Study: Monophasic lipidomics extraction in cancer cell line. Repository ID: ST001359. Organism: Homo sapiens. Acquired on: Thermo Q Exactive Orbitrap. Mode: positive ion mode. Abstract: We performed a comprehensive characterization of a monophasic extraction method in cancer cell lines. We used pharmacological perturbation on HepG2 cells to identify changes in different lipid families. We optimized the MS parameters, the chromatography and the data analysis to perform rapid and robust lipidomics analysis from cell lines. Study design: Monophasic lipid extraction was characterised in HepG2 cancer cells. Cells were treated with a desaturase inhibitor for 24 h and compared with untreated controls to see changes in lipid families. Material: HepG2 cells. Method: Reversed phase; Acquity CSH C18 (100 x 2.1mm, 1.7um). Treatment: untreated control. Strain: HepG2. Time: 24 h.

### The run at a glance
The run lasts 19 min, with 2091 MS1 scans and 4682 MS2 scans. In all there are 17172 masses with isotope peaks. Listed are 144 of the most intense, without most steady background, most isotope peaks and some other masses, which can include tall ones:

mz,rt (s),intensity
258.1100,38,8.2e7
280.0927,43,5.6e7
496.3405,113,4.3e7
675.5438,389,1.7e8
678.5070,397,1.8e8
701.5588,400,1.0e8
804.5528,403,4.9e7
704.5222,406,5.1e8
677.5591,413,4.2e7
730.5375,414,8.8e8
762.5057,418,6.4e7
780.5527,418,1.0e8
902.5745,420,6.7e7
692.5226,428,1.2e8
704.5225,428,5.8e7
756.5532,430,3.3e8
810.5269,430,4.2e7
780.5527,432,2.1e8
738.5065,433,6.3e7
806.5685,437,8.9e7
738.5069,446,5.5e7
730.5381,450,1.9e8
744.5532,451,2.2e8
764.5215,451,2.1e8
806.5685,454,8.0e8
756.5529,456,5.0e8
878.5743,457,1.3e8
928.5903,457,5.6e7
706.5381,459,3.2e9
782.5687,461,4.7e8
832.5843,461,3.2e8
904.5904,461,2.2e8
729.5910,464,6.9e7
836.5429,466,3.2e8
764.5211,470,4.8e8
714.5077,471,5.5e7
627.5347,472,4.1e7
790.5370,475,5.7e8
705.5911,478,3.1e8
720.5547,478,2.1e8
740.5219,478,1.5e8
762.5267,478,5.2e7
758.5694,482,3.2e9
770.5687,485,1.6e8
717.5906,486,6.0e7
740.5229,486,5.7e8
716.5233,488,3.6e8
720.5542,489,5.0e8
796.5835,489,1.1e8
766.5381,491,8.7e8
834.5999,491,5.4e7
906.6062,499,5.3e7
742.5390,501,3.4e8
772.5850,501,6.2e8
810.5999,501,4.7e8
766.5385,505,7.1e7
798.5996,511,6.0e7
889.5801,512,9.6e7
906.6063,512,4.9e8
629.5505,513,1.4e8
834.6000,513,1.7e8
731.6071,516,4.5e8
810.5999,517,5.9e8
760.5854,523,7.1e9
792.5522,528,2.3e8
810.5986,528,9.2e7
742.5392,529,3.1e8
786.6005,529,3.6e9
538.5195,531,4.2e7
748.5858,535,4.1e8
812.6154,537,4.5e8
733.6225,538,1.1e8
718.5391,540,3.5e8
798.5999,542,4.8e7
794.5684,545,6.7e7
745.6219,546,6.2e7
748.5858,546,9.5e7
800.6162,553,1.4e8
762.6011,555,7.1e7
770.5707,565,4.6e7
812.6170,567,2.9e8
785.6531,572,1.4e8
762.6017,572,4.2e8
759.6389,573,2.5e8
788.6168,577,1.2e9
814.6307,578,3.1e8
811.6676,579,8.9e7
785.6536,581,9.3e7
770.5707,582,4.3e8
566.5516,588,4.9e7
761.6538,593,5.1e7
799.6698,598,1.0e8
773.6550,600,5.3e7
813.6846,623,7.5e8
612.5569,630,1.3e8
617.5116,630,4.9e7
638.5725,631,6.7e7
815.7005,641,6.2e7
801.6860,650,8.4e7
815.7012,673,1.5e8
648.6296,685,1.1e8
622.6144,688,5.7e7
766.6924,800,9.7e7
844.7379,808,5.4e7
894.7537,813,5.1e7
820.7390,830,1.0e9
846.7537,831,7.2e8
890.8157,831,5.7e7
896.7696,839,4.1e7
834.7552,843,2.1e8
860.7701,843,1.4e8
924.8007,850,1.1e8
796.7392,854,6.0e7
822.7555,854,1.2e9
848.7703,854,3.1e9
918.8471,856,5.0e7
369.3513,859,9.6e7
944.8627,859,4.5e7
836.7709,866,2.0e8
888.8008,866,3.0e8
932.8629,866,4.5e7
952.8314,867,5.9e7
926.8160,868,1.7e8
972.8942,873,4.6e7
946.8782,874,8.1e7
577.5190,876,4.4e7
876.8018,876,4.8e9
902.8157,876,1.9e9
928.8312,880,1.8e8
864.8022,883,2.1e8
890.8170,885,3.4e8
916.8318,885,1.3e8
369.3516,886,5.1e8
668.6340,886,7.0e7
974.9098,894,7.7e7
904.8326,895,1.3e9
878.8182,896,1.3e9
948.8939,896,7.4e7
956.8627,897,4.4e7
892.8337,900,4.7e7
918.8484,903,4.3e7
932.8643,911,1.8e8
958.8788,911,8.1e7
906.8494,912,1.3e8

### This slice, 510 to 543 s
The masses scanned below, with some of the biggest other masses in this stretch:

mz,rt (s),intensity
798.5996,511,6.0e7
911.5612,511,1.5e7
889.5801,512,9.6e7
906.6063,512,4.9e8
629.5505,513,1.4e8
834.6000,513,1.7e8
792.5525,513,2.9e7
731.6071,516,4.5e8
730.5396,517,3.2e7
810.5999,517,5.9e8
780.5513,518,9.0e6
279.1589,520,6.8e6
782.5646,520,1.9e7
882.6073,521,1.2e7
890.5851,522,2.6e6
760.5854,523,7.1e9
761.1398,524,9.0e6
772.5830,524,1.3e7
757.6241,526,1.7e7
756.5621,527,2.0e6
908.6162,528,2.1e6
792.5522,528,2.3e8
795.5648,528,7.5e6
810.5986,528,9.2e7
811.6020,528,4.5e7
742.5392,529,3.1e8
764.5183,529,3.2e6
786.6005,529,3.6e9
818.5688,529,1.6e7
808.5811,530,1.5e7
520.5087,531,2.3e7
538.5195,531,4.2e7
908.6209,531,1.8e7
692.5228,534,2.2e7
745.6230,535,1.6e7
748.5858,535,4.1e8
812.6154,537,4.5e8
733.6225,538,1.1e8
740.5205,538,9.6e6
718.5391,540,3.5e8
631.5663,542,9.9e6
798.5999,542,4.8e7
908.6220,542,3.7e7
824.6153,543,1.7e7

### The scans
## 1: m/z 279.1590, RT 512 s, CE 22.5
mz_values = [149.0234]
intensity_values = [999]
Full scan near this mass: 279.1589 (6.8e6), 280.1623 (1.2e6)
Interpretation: Ion C16H23O4+, likely [M+H]+ of C16H22O4; structure open. (p = 0.73). Class: Benzene and substituted derivatives.
Peaks:
- 149.0234 C8H5O3+
Possible structures for C16H22O4 [M+H]+ (probability):
- Dibutyl phthalate, CCCCOC(=O)c1ccccc1C(=O)OCCCC 0.44
- Diisobutyl phthalate, CC(C)COC(=O)c1ccccc1C(=O)OCC(C)C 0.09
- Butyl isobutyl phthalate, CCCCOC(=O)c1ccccc1C(=O)OCC(C)C 0.07
- Octyl hydrogen phthalate, CCCCCCCCOC(=O)c1ccccc1C(=O)O 0.05
- none of these 0.35

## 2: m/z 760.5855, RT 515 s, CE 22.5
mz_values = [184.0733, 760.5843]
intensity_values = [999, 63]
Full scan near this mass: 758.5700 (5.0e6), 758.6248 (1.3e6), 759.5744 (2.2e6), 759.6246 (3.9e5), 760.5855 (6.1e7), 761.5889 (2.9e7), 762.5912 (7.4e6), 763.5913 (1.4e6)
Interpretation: Ion C42H83NO8P+, likely [M+H]+ of C42H82NO8P; structure open. (p = 0.91). Class: Glycerophospholipids.
Peaks:
- 184.0733 C5H15NO4P+
- 760.5843 C42H83NO8P+ precursor

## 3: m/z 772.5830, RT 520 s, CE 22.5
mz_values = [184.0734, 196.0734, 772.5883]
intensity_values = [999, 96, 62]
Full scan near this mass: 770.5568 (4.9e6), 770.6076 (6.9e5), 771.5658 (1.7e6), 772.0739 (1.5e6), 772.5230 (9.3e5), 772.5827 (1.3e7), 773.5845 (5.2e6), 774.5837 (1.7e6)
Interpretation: Ion formula probably C43H83NO8P+. (p = 0.85).
Peaks:
- 184.0734 C5H15NO4P+
- 196.0734 C6H15NO4P+
- 772.5883 C43H83NO8P+ precursor

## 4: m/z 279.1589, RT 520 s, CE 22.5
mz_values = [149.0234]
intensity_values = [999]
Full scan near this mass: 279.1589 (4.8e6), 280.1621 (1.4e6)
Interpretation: Ion C16H23O4+, likely [M+H]+ of C16H22O4; structure open. (p = 0.77). Class: Benzene and substituted derivatives.
Peaks:
- 149.0234 C8H5O3+
Possible structures for C16H22O4 [M+H]+ (probability):
- Dibutyl phthalate, CCCCOC(=O)c1ccccc1C(=O)OCCCC 0.41
- Diisobutyl phthalate, CC(C)COC(=O)c1ccccc1C(=O)OCC(C)C 0.09
- Butyl isobutyl phthalate, CCCCOC(=O)c1ccccc1C(=O)OCC(C)C 0.07
- Octyl hydrogen phthalate, CCCCCCCCOC(=O)c1ccccc1C(=O)O 0.06
- none of these 0.37

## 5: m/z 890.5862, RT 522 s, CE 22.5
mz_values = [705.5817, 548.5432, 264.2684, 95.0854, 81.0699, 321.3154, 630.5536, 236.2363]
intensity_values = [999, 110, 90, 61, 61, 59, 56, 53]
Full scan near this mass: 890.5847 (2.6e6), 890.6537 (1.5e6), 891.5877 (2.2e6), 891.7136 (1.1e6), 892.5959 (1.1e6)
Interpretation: Tentatively the lipid PI 38:3 (C47H85O13P, [M+H]+). What was isolated is the M+1 isotope of that ion. (p = 0.59)

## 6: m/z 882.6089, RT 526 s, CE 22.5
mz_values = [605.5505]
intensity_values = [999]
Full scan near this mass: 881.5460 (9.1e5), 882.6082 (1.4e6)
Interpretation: phosphatidylinositol; PI 36:1; C45H85O13P; [M+NH4]+.
Peaks:
- 605.5505 C39H73O4+

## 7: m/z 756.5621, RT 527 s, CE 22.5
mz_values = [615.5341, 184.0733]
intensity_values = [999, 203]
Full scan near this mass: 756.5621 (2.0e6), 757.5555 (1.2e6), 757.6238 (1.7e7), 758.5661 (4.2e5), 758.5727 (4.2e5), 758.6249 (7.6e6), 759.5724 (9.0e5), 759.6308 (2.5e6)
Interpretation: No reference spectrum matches. Ranked ion formulas (unconfirmed): C42H78NO10+ 0.57. The first would be C42H77NO10 as [M+H]+.

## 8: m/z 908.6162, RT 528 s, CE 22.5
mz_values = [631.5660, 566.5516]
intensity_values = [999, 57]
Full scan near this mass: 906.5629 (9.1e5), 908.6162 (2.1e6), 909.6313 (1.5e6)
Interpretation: Likely the lipid PI 38:2 (C47H87O13P, [M+NH4]+). (p = 0.75).
Peaks:
- 566.5516 C36H72NO3+
- 631.5660 C41H75O4+

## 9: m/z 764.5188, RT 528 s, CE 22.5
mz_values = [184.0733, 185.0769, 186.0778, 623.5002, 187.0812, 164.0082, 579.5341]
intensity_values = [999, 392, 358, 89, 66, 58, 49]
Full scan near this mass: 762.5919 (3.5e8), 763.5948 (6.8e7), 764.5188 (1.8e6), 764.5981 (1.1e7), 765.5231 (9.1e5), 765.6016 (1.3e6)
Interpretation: Ion formula C41H76NNaO8P+; adduct and structure open. (p = 0.94). Class: Glycerophospholipids. Another ion of the same compound would help confirm this.
Peaks:
- 164.0082 C2H8NNaO4P+
- 623.5002 C39H68NaO4+

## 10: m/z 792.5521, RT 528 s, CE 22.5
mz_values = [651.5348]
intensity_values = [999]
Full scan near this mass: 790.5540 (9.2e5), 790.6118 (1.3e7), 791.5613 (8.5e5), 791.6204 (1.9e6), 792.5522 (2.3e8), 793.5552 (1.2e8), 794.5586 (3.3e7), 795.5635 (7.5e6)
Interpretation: [M+H]+ of PE 40:6, C45H78NO8P (rule-based lipid annotation).
Peaks:
- 651.5348 C43H71O4+

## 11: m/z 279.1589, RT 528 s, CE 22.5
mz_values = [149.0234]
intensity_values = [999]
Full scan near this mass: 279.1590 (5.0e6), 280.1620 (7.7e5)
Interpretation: Ion C16H23O4+, likely [M+H]+ of C16H22O4; structure open. (p = 0.72). Class: Benzene and substituted derivatives.
Peaks:
- 149.0234 C8H5O3+
Possible structures for C16H22O4 [M+H]+ (probability):
- Dibutyl phthalate, CCCCOC(=O)c1ccccc1C(=O)OCCCC 0.44
- Diisobutyl phthalate, CC(C)COC(=O)c1ccccc1C(=O)OCC(C)C 0.08
- Butyl isobutyl phthalate, CCCCOC(=O)c1ccccc1C(=O)OCC(C)C 0.07
- Octyl hydrogen phthalate, CCCCCCCCOC(=O)c1ccccc1C(=O)O 0.06
- none of these 0.35

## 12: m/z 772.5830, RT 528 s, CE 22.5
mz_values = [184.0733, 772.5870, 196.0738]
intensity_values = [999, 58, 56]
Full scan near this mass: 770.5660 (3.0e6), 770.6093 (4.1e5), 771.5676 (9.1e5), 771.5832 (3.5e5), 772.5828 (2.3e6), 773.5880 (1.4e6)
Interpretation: Ion C43H83NO8P+, likely [M+H]+ of C43H82NO8P; structure open. (p = 0.95). Class: Glycerophospholipids.
Peaks:
- 184.0733 C5H15NO4P+
- 196.0738 C6H15NO4P+
- 772.5870 C43H83NO8P+ precursor

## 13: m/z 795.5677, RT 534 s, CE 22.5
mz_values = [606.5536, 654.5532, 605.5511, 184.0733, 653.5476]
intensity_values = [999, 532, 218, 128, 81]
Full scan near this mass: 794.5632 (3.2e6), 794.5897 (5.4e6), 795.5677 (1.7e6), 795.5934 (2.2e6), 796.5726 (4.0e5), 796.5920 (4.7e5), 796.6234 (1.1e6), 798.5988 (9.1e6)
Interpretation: Ion formula probably C45H81NO8P+. What was isolated is the M+1 isotope of that ion. (p = 0.67) The spectrum may be mixed.

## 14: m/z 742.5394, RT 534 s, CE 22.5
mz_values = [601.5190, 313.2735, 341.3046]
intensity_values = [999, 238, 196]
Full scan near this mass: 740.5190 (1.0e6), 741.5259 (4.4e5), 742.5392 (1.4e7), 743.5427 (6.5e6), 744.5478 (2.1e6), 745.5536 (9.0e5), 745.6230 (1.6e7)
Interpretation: Fragments are those of a phosphatidylethanolamine. Mass fits PE 36:3, C41H76NO8P, as [M+H]+.
Peaks:
- 313.2735 C19H37O3+
- 341.3046 C21H41O3+
- 601.5190 C39H69O4+

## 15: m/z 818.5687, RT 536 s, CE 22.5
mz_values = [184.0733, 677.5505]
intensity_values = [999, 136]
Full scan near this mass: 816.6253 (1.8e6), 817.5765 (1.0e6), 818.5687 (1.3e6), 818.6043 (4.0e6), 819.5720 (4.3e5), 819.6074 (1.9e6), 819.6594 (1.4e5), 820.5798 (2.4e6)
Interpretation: Ion formula C47H81NO8P+; adduct and structure open. (p = 0.96). Class: Glycerophospholipids.
Peaks:
- 184.0733 C5H15NO4P+
- 677.5505 C45H73O4+

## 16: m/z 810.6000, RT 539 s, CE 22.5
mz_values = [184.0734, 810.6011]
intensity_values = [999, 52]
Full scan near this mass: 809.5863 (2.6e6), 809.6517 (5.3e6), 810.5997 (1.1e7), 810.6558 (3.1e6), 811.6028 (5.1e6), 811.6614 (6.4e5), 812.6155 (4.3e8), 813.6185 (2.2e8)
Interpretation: [M+H]+ of PC 38:4, C46H84NO8P. (p = 0.98).
Peaks:
- 184.0734 C5H15NO4P+
- 810.6011 C46H85NO8P+ precursor

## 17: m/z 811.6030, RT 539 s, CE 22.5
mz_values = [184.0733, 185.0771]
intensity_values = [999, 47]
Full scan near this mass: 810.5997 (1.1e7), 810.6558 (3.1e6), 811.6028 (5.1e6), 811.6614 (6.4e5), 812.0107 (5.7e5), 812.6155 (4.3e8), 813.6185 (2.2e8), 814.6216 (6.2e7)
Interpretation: [M+H]+ of PC 38:4, C46H84NO8P. What was isolated is the M+1 isotope of that ion. (p = 0.91)

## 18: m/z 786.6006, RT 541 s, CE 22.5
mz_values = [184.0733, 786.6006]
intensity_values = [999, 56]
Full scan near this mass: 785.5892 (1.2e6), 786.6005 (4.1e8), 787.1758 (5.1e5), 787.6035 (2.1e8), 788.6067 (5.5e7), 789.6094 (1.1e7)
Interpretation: Ion formula C44H85NO8P+; adduct and structure open. (p = 1.00). Class: Glycerophospholipids.
Peaks:
- 184.0733 C5H15NO4P+
- 786.6006 C44H85NO8P+ precursor

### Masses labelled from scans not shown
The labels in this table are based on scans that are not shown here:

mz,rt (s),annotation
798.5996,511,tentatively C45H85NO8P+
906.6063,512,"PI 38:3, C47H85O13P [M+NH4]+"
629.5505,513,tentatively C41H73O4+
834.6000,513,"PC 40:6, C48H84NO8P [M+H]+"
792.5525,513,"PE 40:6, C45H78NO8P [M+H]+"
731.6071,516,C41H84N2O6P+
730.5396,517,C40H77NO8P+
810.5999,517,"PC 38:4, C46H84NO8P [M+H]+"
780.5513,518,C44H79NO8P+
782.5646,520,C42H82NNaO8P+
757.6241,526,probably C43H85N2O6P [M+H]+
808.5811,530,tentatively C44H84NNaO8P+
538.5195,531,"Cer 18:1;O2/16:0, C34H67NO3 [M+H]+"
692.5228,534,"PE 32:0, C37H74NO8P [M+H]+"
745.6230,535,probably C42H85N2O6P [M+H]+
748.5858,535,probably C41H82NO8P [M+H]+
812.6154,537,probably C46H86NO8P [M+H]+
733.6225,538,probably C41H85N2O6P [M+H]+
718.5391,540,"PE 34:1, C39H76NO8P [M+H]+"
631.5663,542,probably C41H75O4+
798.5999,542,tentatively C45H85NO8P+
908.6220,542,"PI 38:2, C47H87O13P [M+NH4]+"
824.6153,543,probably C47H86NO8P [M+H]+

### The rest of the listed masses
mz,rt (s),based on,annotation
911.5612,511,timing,probably [M+Na]+ of the molecule that gives 906.6063 (PI 38:3)
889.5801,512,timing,probably [M+H]+ of the molecule that gives 906.6063 (PI 38:3)
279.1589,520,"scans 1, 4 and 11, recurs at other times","probably C16H22O4 [M+H]+ (perhaps background, or a peak's tail)"
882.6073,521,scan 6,"PI 36:1, C45H85O13P [M+NH4]+"
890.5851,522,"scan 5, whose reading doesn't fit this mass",unknown
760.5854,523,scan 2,probably C42H82NO8P [M+H]+
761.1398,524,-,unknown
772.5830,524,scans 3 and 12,probably C43H82NO8P [M+H]+
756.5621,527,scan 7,unknown
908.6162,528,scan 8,"likely PI 38:2, C47H87O13P [M+NH4]+"
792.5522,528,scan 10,"PE 40:6, C45H78NO8P [M+H]+"
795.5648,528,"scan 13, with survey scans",probably an isotope peak of 792.5522
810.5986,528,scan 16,"PC 38:4, C46H84NO8P [M+H]+"
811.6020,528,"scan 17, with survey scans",probably an isotope peak of 810.5986
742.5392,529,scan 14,"PE 36:3, C41H76NO8P [M+H]+"
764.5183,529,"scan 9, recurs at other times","probably C41H76NNaO8P+ (perhaps background, or a peak's tail)"
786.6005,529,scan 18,C44H85NO8P+
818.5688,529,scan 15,C47H81NO8P+
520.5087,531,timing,probably [M+H-H2O]+ of the molecule that gives 538.5195 (Cer 18:1;O2/16:0)
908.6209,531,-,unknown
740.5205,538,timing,probably [M+Na]+ of the molecule that gives 718.5391 (PE 34:1)

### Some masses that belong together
- At 512 s, 3 masses probably come from one molecule, PI 38:3 (C47H85O13P): 906.6063 [M+NH4]+, 889.5801 [M+H]+ and 911.5612 [M+Na]+.
- At 531 s, 2 masses probably come from one molecule, Cer 18:1;O2/16:0 (C34H67NO3): 538.5195 [M+H]+ and 520.5087 [M+H-H2O]+.
- At 540 s, 2 masses probably come from one molecule, PE 34:1 (C39H76NO8P): 718.5391 [M+H]+ and 740.5205 [M+Na]+.